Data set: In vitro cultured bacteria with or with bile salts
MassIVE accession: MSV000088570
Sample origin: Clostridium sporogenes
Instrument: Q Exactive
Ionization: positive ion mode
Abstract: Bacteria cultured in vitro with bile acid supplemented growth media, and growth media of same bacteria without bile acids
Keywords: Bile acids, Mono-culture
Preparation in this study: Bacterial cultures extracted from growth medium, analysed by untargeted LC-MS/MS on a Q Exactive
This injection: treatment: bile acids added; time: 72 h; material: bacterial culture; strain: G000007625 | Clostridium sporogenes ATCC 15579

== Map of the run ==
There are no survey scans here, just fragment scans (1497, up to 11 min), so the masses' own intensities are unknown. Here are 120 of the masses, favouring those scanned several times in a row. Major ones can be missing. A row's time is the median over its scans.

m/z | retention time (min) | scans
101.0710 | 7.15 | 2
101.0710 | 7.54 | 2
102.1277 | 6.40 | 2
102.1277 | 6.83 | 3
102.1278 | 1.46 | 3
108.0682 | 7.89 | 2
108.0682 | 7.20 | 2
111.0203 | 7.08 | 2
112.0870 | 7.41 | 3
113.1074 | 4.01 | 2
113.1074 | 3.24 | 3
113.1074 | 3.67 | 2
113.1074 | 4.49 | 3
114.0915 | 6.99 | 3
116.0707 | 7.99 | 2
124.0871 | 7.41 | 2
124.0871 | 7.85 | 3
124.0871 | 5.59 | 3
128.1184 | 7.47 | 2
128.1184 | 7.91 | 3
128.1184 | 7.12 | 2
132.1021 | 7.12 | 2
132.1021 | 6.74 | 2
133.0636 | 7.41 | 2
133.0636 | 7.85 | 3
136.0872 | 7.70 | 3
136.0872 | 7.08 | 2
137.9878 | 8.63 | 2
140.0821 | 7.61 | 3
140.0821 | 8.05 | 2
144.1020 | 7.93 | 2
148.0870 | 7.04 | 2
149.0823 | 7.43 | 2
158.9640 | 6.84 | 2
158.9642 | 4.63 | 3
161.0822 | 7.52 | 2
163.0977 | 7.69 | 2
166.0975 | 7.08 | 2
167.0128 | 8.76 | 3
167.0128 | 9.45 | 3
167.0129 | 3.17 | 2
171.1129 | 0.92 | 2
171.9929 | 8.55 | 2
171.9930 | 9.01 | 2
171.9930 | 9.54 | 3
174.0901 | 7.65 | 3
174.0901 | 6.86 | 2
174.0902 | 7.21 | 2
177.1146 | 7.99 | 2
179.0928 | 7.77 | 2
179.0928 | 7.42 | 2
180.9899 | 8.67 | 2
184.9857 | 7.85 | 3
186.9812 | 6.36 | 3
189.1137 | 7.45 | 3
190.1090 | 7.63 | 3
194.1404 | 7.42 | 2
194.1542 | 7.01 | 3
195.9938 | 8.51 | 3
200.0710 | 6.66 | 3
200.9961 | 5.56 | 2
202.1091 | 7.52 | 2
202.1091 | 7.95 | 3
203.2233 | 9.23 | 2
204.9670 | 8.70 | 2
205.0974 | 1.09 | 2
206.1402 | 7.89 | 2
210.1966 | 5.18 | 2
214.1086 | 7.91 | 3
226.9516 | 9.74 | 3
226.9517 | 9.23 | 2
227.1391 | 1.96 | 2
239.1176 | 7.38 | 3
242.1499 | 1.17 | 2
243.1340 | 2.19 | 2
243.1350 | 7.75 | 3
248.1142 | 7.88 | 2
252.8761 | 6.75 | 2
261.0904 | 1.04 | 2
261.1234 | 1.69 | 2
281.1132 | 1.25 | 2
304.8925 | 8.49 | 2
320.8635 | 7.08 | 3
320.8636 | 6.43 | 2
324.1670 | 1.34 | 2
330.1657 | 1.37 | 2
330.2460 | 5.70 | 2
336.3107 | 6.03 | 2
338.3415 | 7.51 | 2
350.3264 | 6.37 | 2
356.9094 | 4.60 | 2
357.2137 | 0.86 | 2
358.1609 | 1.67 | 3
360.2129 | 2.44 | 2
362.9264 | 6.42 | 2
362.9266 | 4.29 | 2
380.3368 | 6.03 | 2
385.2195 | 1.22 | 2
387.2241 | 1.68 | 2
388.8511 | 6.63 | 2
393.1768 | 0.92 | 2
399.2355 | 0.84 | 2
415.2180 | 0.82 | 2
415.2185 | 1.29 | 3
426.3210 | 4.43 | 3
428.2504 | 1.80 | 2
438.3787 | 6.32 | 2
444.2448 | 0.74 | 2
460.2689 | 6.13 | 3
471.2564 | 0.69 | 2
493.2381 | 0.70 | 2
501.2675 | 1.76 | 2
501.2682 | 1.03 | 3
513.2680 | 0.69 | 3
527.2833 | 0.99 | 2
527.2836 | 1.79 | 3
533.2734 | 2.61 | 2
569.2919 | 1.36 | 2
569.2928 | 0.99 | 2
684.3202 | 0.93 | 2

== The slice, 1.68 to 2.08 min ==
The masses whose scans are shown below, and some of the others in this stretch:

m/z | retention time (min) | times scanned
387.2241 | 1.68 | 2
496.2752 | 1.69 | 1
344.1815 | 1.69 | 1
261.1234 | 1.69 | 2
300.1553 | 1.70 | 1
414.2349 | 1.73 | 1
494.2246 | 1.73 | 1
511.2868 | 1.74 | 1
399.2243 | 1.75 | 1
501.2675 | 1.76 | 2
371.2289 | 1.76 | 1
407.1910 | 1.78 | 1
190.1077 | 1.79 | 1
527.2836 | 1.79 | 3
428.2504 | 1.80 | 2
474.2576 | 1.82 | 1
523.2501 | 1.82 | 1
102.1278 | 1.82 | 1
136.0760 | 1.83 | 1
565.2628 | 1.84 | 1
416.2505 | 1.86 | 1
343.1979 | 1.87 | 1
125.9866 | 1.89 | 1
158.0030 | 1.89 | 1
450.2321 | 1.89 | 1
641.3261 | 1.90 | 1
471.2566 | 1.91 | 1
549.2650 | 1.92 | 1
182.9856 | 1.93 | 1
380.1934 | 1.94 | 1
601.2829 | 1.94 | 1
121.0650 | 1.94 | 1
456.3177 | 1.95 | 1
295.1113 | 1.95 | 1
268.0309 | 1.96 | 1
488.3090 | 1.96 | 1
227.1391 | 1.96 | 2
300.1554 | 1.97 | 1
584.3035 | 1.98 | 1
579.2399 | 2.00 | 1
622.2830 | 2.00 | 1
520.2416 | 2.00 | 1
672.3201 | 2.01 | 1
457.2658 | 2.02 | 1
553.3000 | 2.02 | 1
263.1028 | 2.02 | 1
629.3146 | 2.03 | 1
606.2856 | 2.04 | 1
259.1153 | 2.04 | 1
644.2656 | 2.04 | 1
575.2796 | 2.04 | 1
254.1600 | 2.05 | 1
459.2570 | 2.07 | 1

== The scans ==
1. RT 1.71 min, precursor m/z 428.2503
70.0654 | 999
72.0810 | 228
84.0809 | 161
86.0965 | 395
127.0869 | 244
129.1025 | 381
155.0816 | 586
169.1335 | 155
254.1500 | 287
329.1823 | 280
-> [M+H]+ of C19H33N5O6; a weak lead is CC(C)C(N)C(=O)N1CCCC1C(=O)NCC(=O)NC(C(=O)NCC(=O)O)C(C)C or something close to it. Confidence 0.61.
Peak assignments: m/z 329.1823 C14H25N4O5+ (C5H9NO lost); m/z 254.1500 C12H20N3O3+ (C7H14N2O3 lost); m/z 169.1335 C9H17N2O+; m/z 155.0816 C7H11N2O2+; m/z 129.1025 C6H13N2O+; m/z 127.0869 C6H11N2O+; m/z 86.0965 C5H12N+; m/z 84.0809 C5H10N+; m/z 72.0810 C4H10N+; m/z 70.0654 C4H8N+

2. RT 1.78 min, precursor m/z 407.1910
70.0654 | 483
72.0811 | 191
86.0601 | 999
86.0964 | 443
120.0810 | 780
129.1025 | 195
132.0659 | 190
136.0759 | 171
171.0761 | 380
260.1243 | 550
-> Ion C19H27N4O6+, likely [M+H]+ of C19H26N4O6; structure open. Confidence 0.88.
Peak assignments: m/z 260.1243 C10H18N3O5+ (C9H9NO lost); m/z 171.0761 C7H11N2O3+; m/z 136.0759 C8H10NO+; m/z 132.0659 C5H10NO3+; m/z 129.1025 C6H13N2O+; m/z 120.0810 C8H10N+; m/z 86.0964 C5H12N+; m/z 86.0601 C4H8NO+; m/z 72.0811 C4H10N+; m/z 70.0654 C4H8N+

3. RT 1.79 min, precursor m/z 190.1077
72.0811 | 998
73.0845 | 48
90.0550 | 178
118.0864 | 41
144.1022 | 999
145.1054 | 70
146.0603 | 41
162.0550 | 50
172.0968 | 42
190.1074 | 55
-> Composition C8H16NO4+; not identified further. Confidence 1.00.
Peak assignments: m/z 190.1074 C8H16NO4+ precursor; m/z 172.0968 C8H14NO3+ (H2O lost); m/z 144.1022 C7H14NO2+ (CH2O2 lost); m/z 118.0864 C5H12NO2+ (C3H4O2 lost); m/z 90.0550 C3H8NO2+ (C5H8O2 lost); m/z 72.0811 C4H10N+ (C4H6O4 lost)

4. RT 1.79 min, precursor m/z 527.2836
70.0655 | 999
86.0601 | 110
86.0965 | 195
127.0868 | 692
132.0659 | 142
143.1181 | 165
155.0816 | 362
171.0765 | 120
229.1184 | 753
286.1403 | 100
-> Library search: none. No formula scored well. Low-mass fragments fit 171.0765 C7H11N2O3+, 155.0816 C7H11N2O2+, 143.1181 C7H15N2O+, 132.0659 C5H10NO3+, 127.0868 C6H11N2O+, 86.0965 C5H12N+, 86.0601 C4H8NO+, 70.0655 C4H8N+.

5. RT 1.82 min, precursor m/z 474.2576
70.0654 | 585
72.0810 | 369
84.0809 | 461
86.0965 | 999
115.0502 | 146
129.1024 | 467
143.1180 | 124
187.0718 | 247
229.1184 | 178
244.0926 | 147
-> Ion formula probably C20H36N5O8+. This scan alone may not settle the call. Confidence 0.77.
Peak assignments: m/z 244.0926 C9H14N3O5+; m/z 229.1184 C10H17N2O4+; m/z 187.0718 C7H11N2O4+; m/z 143.1180 C7H15N2O+; m/z 129.1024 C6H13N2O+; m/z 115.0502 C4H7N2O2+; m/z 86.0965 C5H12N+; m/z 84.0809 C5H10N+; m/z 72.0810 C4H10N+; m/z 70.0654 C4H8N+

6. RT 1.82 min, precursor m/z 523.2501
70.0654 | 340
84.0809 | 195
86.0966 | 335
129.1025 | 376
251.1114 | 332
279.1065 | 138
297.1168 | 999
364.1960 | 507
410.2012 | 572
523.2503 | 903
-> Ion formula probably C21H36N6NaO8+. This ion alone may not settle the call. Confidence 0.72.
Peak assignments: m/z 523.2503 C21H36N6NaO8+ precursor; m/z 410.2012 C16H29N5NaO6+ (C5H7NO2 lost); m/z 251.1114 C9H16N4NaO3+; m/z 129.1025 C6H13N2O+; m/z 86.0966 C5H12N+; m/z 84.0809 C5H10N+; m/z 70.0654 C4H8N+

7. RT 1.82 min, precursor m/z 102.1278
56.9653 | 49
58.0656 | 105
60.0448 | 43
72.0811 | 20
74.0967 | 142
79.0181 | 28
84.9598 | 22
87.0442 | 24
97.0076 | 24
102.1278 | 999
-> Ion C6H16N+, likely [M+H]+ of C6H15N; structure open. Confidence 0.85.
Peak assignments: m/z 102.1278 C6H16N+ precursor; m/z 74.0967 C4H12N+ (C2H4 lost); m/z 72.0811 C4H10N+ (C2H6 lost); m/z 58.0656 C3H8N+ (C3H8 lost)
Structure candidates for C6H15N [M+H]+, most likely first: Triethylamine, CCN(CC)CC, p=0.43; other, p=0.57

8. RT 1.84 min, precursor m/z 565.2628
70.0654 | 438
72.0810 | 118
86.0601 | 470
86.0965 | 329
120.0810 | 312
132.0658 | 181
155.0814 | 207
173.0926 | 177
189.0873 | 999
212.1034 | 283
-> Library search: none. No formula scored well. Low-mass fragments fit 132.0658 C5H10NO3+, 120.0810 C8H10N+, 86.0965 C5H12N+, 86.0601 C4H8NO+, 72.0810 C4H10N+, 70.0654 C4H8N+.

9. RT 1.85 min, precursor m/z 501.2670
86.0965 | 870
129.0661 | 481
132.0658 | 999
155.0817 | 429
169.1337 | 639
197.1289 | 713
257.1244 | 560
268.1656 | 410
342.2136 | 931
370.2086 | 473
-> Ion C21H37N6O8+, likely [M+H]+ of C21H36N6O8; structure open. Confidence 0.81.
Peak assignments: m/z 370.2086 C16H28N5O5+ (C5H9NO3 lost); m/z 268.1656 C13H22N3O3+; m/z 197.1289 C10H17N2O2+; m/z 169.1337 C9H17N2O+; m/z 155.0817 C7H11N2O2+; m/z 132.0658 C5H10NO3+; m/z 129.0661 C5H9N2O2+; m/z 86.0965 C5H12N+

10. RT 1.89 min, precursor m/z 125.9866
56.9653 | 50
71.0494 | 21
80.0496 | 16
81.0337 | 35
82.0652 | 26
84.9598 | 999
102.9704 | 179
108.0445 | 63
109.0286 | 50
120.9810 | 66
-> Probably not a sample metabolite as such: calcium adduct ion, CaC3H4NO2+. Confidence 0.65.

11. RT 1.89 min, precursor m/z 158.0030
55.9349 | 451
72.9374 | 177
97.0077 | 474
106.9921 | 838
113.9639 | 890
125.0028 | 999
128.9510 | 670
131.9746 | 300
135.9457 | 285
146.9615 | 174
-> Likely inorganic or metal-containing ion. This scan alone may not settle the call. Confidence 0.78.

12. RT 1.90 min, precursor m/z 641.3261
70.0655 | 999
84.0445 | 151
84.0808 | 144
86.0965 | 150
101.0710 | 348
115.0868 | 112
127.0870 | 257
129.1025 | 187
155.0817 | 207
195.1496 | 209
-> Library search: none. No formula scored well. Low-mass fragments fit 155.0817 C7H11N2O2+, 129.1025 C6H13N2O+, 127.0870 C6H11N2O+, 115.0868 C5H11N2O+, 101.0710 C4H9N2O+, 86.0965 C5H12N+, 84.0808 C5H10N+, 84.0445 C4H6NO+, 70.0655 C4H8N+.

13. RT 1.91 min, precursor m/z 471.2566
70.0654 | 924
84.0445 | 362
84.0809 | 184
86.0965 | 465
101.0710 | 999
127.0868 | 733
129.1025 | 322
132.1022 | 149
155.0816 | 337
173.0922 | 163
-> Ion C20H35N6O7+, likely [M+H]+ of C20H34N6O7; structure open. Confidence 0.79.
Peak assignments: m/z 173.0922 C7H13N2O3+; m/z 155.0816 C7H11N2O2+; m/z 132.1022 C6H14NO2+; m/z 129.1025 C6H13N2O+; m/z 127.0868 C6H11N2O+; m/z 101.0710 C4H9N2O+; m/z 86.0965 C5H12N+; m/z 84.0809 C5H10N+; m/z 84.0445 C4H6NO+; m/z 70.0654 C4H8N+
Structure candidates for C20H34N6O7 [M+H]+, most likely first: CC(NC(=O)C(CCC(N)=O)NC(=O)C1CCCN1C(=O)CN)C(=O)NC(C(=O)O)C(C)C (in silico), p=0.12; other, p=0.88

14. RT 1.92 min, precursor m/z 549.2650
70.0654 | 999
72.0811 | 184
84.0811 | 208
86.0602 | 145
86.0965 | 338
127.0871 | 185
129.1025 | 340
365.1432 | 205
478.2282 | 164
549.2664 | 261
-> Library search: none. Candidate ion formulas, none certain: C24H41N2O12+ 0.40. Low-mass fragments fit 129.1025 C6H13N2O+, 127.0871 C6H11N2O+, 86.0965 C5H12N+, 86.0602 C4H8NO+, 84.0811 C5H10N+, 72.0811 C4H10N+, 70.0654 C4H8N+.

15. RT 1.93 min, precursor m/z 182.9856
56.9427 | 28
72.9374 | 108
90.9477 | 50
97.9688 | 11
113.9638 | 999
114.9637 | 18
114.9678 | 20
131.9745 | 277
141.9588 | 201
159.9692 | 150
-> Likely inorganic or metal-containing ion. Confidence 0.80.

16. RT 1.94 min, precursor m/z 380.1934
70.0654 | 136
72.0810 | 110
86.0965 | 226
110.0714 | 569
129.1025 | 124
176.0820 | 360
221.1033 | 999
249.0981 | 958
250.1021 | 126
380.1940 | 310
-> Ion C17H26N5O5+, likely [M+H]+ of C17H25N5O5; structure open. Confidence 0.71.
Peak assignments: m/z 380.1940 C17H26N5O5+ precursor; m/z 249.0981 C11H13N4O3+ (C6H13NO2 lost); m/z 221.1033 C10H13N4O2+ (C7H13NO3 lost); m/z 176.0820 C9H10N3O+; m/z 129.1025 C6H13N2O+; m/z 110.0714 C5H8N3+; m/z 86.0965 C5H12N+; m/z 72.0810 C4H10N+; m/z 70.0654 C4H8N+

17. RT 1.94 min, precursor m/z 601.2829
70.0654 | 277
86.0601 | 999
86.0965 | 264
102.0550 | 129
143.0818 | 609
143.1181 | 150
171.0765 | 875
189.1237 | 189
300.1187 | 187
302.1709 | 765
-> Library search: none. No formula scored well. Low-mass fragments fit 171.0765 C7H11N2O3+, 143.1181 C7H15N2O+, 143.0818 C6H11N2O2+, 102.0550 C4H8NO2+, 86.0965 C5H12N+, 86.0601 C4H8NO+, 70.0654 C4H8N+.

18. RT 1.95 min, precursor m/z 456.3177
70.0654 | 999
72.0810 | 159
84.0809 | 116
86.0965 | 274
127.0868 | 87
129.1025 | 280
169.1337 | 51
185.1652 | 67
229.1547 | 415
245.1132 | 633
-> Ion formula probably C22H42N5O5+. This scan alone may not settle the call. Confidence 0.73.
Peak assignments: m/z 245.1132 C10H17N2O5+; m/z 229.1547 C11H21N2O3+; m/z 185.1652 C10H21N2O+; m/z 169.1337 C9H17N2O+; m/z 129.1025 C6H13N2O+; m/z 127.0868 C6H11N2O+; m/z 86.0965 C5H12N+; m/z 84.0809 C5H10N+; m/z 72.0810 C4H10N+; m/z 70.0654 C4H8N+

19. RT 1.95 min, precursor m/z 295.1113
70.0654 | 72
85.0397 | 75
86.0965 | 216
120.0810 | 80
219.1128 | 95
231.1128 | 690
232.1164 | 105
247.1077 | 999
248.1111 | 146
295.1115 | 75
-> [M+H]+ of C14H18N2O3S; a weak lead is CSCCC1NC(=O)C(Cc2ccc(O)cc2)NC1=O or something close to it. Confidence 0.51.
Peak assignments: m/z 295.1115 C14H19N2O3S+ precursor; m/z 247.1077 C13H15N2O3+ (CH4S lost); m/z 231.1128 C13H15N2O2+ (CH4OS lost); m/z 219.1128 C12H15N2O2+ (C2H4OS lost); m/z 120.0810 C8H10N+ (C6H9NO3S lost); m/z 86.0965 C5H12N+; m/z 85.0397 C3H5N2O+; m/z 70.0654 C4H8N+

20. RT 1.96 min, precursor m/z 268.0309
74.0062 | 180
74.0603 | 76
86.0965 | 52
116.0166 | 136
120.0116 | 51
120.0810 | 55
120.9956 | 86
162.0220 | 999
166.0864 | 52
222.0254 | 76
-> Ion C8H14NO5S2+, likely [M+H]+ of C8H13NO5S2; structure open. Confidence 1.00.
Peak assignments: m/z 222.0254 C7H12NO3S2+ (CH2O2 lost); m/z 162.0220 C5H8NO3S+ (C3H6O2S lost); m/z 120.9956 C3H5O3S+ (C5H9NO2S lost); m/z 120.0810 C8H10N+; m/z 120.0116 C3H6NO2S+ (C5H8O3S lost); m/z 116.0166 C4H6NOS+ (C4H8O4S lost); m/z 86.0965 C5H12N+ (C3H2O5S2 lost); m/z 74.0603 C3H8NO+ (C5H6O4S2 lost); m/z 74.0062 C2H4NS+ (C6H10O5S lost)

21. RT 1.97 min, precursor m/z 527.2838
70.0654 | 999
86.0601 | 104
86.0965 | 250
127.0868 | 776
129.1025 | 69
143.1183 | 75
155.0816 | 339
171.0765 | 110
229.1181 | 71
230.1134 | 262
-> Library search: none. No formula scored well. Low-mass fragments fit 171.0765 C7H11N2O3+, 155.0816 C7H11N2O2+, 143.1183 C7H15N2O+, 129.1025 C6H13N2O+, 127.0868 C6H11N2O+, 86.0965 C5H12N+, 86.0601 C4H8NO+, 70.0654 C4H8N+.

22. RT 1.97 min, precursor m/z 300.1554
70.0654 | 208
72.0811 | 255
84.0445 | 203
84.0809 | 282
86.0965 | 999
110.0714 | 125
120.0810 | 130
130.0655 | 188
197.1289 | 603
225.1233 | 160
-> Ion C13H22N3O5+, likely [M+H]+ of C13H21N3O5; structure open. Confidence 0.73.
Peak assignments: m/z 225.1233 C11H17N2O3+ (C2H5NO2 lost); m/z 197.1289 C10H17N2O2+ (C3H5NO3 lost); m/z 130.0655 C9H8N+; m/z 120.0810 C8H10N+ (C5H12N2O5 lost); m/z 110.0714 C5H8N3+ (C8H14O5 lost); m/z 86.0965 C5H12N+; m/z 84.0809 C5H10N+; m/z 84.0445 C4H6NO+; m/z 72.0811 C4H10N+; m/z 70.0654 C4H8N+

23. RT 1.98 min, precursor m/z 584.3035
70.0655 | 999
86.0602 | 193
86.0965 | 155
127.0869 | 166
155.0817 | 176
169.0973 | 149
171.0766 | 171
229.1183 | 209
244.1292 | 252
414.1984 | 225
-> Ion C25H42N7O9+, likely [M+H]+ of C25H41N7O9; structure open. Confidence 0.75.
Peak assignments: m/z 414.1984 C17H28N5O7+ (C8H14N2O2 lost); m/z 244.1292 C10H18N3O4+; m/z 229.1183 C10H17N2O4+; m/z 171.0766 C7H11N2O3+; m/z 169.0973 C8H13N2O2+; m/z 155.0817 C7H11N2O2+; m/z 127.0869 C6H11N2O+; m/z 86.0965 C5H12N+; m/z 86.0602 C4H8NO+; m/z 70.0655 C4H8N+

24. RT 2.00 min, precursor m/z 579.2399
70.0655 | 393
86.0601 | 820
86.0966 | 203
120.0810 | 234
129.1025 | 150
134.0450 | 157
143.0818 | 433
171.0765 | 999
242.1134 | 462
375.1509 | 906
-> Ion C25H35N6O10+, likely [M+H]+ of C25H34N6O10; structure open. Confidence 0.90.
Peak assignments: m/z 375.1509 C14H23N4O8+; m/z 242.1134 C10H16N3O4+; m/z 171.0765 C7H11N2O3+; m/z 143.0818 C6H11N2O2+; m/z 134.0450 C4H8NO4+; m/z 129.1025 C6H13N2O+; m/z 120.0810 C8H10N+; m/z 86.0966 C5H12N+; m/z 86.0601 C4H8NO+; m/z 70.0655 C4H8N+
Structure candidates for C25H34N6O10 [M+H]+, most likely first: CC(NC(=O)CNC(=O)C1CC(O)CN1C(=O)C(Cc1ccccc1)NC(=O)CN)C(=O)NC(CC(=O)O)C(=O)O (in silico), p=0.21; other, p=0.79

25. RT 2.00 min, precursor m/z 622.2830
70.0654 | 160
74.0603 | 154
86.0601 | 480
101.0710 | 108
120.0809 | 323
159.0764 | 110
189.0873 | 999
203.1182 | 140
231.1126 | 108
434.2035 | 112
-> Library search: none. No formula scored well. Low-mass fragments fit 159.0764 C6H11N2O3+, 120.0809 C8H10N+, 101.0710 C4H9N2O+, 86.0601 C4H8NO+, 74.0603 C3H8NO+, 70.0654 C4H8N+.

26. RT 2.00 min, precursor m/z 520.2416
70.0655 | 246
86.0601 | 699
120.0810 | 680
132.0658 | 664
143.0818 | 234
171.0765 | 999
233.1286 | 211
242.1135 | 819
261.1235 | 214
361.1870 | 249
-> Ion C24H34N5O8+, likely [M+H]+ of C24H33N5O8; structure open. Confidence 0.96. Likely class: Carboxylic acids and derivatives.
Peak assignments: m/z 261.1235 C14H17N2O3+; m/z 242.1135 C10H16N3O4+; m/z 233.1286 C13H17N2O2+; m/z 171.0765 C7H11N2O3+; m/z 143.0818 C6H11N2O2+; m/z 132.0658 C5H10NO3+; m/z 120.0810 C8H10N+; m/z 86.0601 C4H8NO+; m/z 70.0655 C4H8N+
Structure candidates for C24H33N5O8 [M+H]+, most likely first: CC(NC(=O)CNC(=O)C1CC(O)CN1C(=O)C(N)Cc1ccccc1)C(=O)N1CC(O)CC1C(=O)O (in silico), p=0.16; other, p=0.84

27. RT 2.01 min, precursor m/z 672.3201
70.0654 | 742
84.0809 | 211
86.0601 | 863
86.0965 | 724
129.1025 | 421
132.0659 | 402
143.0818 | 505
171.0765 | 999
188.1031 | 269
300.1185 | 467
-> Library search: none. No formula scored well. Low-mass fragments fit 171.0765 C7H11N2O3+, 143.0818 C6H11N2O2+, 132.0659 C5H10NO3+, 129.1025 C6H13N2O+, 86.0965 C5H12N+, 86.0601 C4H8NO+, 84.0809 C5H10N+, 70.0654 C4H8N+.

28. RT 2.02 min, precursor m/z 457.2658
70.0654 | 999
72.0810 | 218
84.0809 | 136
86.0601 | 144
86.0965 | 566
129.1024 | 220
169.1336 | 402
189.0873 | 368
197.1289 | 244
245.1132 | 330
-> Ion C21H37N4O7+, likely [M+H]+ of C21H36N4O7; structure open. Confidence 0.76.
Peak assignments: m/z 245.1132 C10H17N2O5+; m/z 197.1289 C10H17N2O2+; m/z 189.0873 C7H13N2O4+; m/z 169.1336 C9H17N2O+; m/z 129.1024 C6H13N2O+; m/z 86.0965 C5H12N+; m/z 86.0601 C4H8NO+; m/z 84.0809 C5H10N+; m/z 72.0810 C4H10N+; m/z 70.0654 C4H8N+
Structure candidates for C21H36N4O7 [M+H]+, most likely first: CCC(C)C(NC(=O)C(NC(=O)C1CCCN1)C(C)C)C(=O)NC(CCC(=O)O)C(=O)O (in silico), p=0.09; CC(C)CC(NC(=O)C(NC(=O)C1CCCN1)C(C)C)C(=O)NC(CCC(=O)O)C(=O)O (in silico), p=0.04; other, p=0.87

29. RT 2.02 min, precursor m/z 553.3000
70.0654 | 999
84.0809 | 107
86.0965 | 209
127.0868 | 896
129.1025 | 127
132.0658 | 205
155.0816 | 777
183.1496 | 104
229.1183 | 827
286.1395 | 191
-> Ion formula probably C25H41N6O8+. This ion alone may not settle the call. Confidence 0.77.
Peak assignments: m/z 286.1395 C12H20N3O5+; m/z 229.1183 C10H17N2O4+; m/z 183.1496 C10H19N2O+; m/z 155.0816 C7H11N2O2+; m/z 132.0658 C5H10NO3+; m/z 129.1025 C6H13N2O+; m/z 127.0868 C6H11N2O+; m/z 86.0965 C5H12N+; m/z 84.0809 C5H10N+; m/z 70.0654 C4H8N+

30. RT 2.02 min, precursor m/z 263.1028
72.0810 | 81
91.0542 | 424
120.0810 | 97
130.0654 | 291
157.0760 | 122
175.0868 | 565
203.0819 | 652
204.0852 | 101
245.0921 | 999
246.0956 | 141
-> [M+H]+ of C13H14N2O4; a weak lead is O=C(O)CC1NC(=O)C(Cc2ccccc2)NC1=O or something close to it. Confidence 0.65.
Peak assignments: m/z 245.0921 C13H13N2O3+ (H2O lost); m/z 203.0819 C11H11N2O2+ (C2H4O2 lost); m/z 175.0868 C10H11N2O+ (C3H4O3 lost); m/z 157.0760 C10H9N2+ (C3H6O4 lost); m/z 130.0654 C9H8N+ (C4H7NO4 lost); m/z 120.0810 C8H10N+ (C5H5NO4 lost); m/z 91.0542 C7H7+ (C6H8N2O4 lost); m/z 72.0810 C4H10N+ (C9H5NO4 lost)

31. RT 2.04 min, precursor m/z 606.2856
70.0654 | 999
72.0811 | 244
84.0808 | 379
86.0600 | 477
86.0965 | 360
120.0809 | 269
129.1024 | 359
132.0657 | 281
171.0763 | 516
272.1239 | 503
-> Comes out with scan 23, and together they fit one molecule, C25H41N7O9, as [M+H]+ there and [M+Na]+ here. That would make the ion C25H41N7NaO9+.
Peak assignments: m/z 171.0763 C7H11N2O3+; m/z 132.0657 C5H10NO3+; m/z 129.1024 C6H13N2O+; m/z 120.0809 C8H10N+; m/z 86.0965 C5H12N+; m/z 86.0600 C4H8NO+; m/z 84.0808 C5H10N+; m/z 72.0811 C4H10N+; m/z 70.0654 C4H8N+

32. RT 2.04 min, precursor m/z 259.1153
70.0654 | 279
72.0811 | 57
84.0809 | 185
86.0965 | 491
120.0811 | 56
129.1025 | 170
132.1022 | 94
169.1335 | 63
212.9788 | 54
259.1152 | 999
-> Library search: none. Candidate ion formulas, none certain: C8H15N6O4+ 0.16. Low-mass fragments fit 129.1025 C6H13N2O+, 120.0811 C8H10N+, 86.0965 C5H12N+, 84.0809 C5H10N+, 72.0811 C4H10N+, 70.0654 C4H8N+.

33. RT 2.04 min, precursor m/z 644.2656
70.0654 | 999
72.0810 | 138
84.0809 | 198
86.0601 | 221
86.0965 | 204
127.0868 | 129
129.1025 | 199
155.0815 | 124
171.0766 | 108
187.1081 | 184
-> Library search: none. No formula scored well. Low-mass fragments fit 171.0766 C7H11N2O3+, 129.1025 C6H13N2O+, 127.0868 C6H11N2O+, 86.0965 C5H12N+, 86.0601 C4H8NO+, 84.0809 C5H10N+, 72.0810 C4H10N+, 70.0654 C4H8N+.

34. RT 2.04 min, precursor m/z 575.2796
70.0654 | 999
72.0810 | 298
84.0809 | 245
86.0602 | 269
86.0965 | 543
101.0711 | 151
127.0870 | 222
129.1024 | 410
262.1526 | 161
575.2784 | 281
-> Ion formula probably C25H40N6NaO8+. This ion alone may not settle the call. Confidence 0.89.
Peak assignments: m/z 575.2784 C25H40N6NaO8+ precursor; m/z 262.1526 C12H21N3NaO2+; m/z 129.1024 C6H13N2O+; m/z 127.0870 C6H11N2O+; m/z 101.0711 C4H9N2O+; m/z 86.0965 C5H12N+; m/z 86.0602 C4H8NO+; m/z 84.0809 C5H10N+; m/z 72.0810 C4H10N+; m/z 70.0654 C4H8N+

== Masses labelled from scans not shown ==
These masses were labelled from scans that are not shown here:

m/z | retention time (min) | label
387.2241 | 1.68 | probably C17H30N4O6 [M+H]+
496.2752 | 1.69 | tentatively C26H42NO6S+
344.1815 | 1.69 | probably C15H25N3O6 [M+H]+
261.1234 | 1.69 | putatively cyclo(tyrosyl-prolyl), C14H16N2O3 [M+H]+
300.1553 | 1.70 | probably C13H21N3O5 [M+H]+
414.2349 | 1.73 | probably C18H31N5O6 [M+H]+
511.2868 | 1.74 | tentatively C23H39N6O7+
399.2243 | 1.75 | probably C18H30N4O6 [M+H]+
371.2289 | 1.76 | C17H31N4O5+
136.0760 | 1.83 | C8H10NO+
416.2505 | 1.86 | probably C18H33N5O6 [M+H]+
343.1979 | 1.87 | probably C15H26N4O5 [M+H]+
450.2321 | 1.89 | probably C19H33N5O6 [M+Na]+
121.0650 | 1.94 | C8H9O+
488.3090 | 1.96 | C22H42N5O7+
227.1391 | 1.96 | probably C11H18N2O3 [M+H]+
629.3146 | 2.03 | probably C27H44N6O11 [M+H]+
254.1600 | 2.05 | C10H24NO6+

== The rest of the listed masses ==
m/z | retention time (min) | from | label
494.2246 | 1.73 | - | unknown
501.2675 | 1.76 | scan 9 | probably C21H36N6O8 [M+H]+
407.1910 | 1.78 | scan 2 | probably C19H26N4O6 [M+H]+
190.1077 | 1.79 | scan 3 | C8H16NO4+
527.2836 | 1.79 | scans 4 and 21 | unknown
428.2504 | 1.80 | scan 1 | tentatively CC(C)C(N)C(=O)N1CCCC1C(=O)NCC(=O)NC(C(=O)NCC(=O)O)C(C)C or an isomer, C19H33N5O6 [M+H]+
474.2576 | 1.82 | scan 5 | tentatively C20H36N5O8+
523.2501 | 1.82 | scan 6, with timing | probably [M+Na]+ of the molecule that gives 501.2675 (C21H36N6O8)
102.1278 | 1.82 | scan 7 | probably C6H15N [M+H]+
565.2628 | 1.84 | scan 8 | unknown
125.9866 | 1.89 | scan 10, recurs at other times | probably a calcium adduct ion (perhaps background, or a peak's tail)
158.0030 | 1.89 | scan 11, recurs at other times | probably an inorganic or metal-containing ion (perhaps background, or a peak's tail)
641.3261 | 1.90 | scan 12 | unknown
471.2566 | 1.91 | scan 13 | probably C20H34N6O7 [M+H]+
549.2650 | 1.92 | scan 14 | unknown
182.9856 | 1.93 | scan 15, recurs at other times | probably an inorganic or metal-containing ion (perhaps background, or a peak's tail)
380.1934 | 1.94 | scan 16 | probably C17H25N5O5 [M+H]+
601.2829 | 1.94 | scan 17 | unknown
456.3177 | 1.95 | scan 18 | tentatively C22H42N5O5+
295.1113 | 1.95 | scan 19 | tentatively CSCCC1NC(=O)C(Cc2ccc(O)cc2)NC1=O or an isomer, C14H18N2O3S [M+H]+
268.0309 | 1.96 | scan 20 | probably C8H13NO5S2 [M+H]+
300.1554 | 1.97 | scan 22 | probably C13H21N3O5 [M+H]+
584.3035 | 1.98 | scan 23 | probably C25H41N7O9 [M+H]+
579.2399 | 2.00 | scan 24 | probably C25H34N6O10 [M+H]+
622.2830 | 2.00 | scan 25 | unknown
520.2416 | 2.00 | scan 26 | probably C24H33N5O8 [M+H]+
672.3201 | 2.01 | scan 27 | unknown
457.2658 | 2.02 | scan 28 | probably C21H36N4O7 [M+H]+
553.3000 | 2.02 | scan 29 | tentatively C25H41N6O8+
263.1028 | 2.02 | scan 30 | tentatively O=C(O)CC1NC(=O)C(Cc2ccccc2)NC1=O or an isomer, C13H14N2O4 [M+H]+
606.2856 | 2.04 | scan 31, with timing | probably [M+Na]+ of the molecule that gives 584.3035 (C25H41N7O9)
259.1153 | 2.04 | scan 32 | unknown
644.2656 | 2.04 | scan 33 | unknown
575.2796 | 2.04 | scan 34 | tentatively C25H40N6NaO8+
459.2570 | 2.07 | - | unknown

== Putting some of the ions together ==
- At 1.76 min, 2 masses probably come from one molecule, C21H36N6O8: 501.2675 [M+H]+ and 523.2501 [M+Na]+.
- At 1.98 min, 2 masses probably come from one molecule, C25H41N7O9: 584.3035 [M+H]+ and 606.2856 [M+Na]+.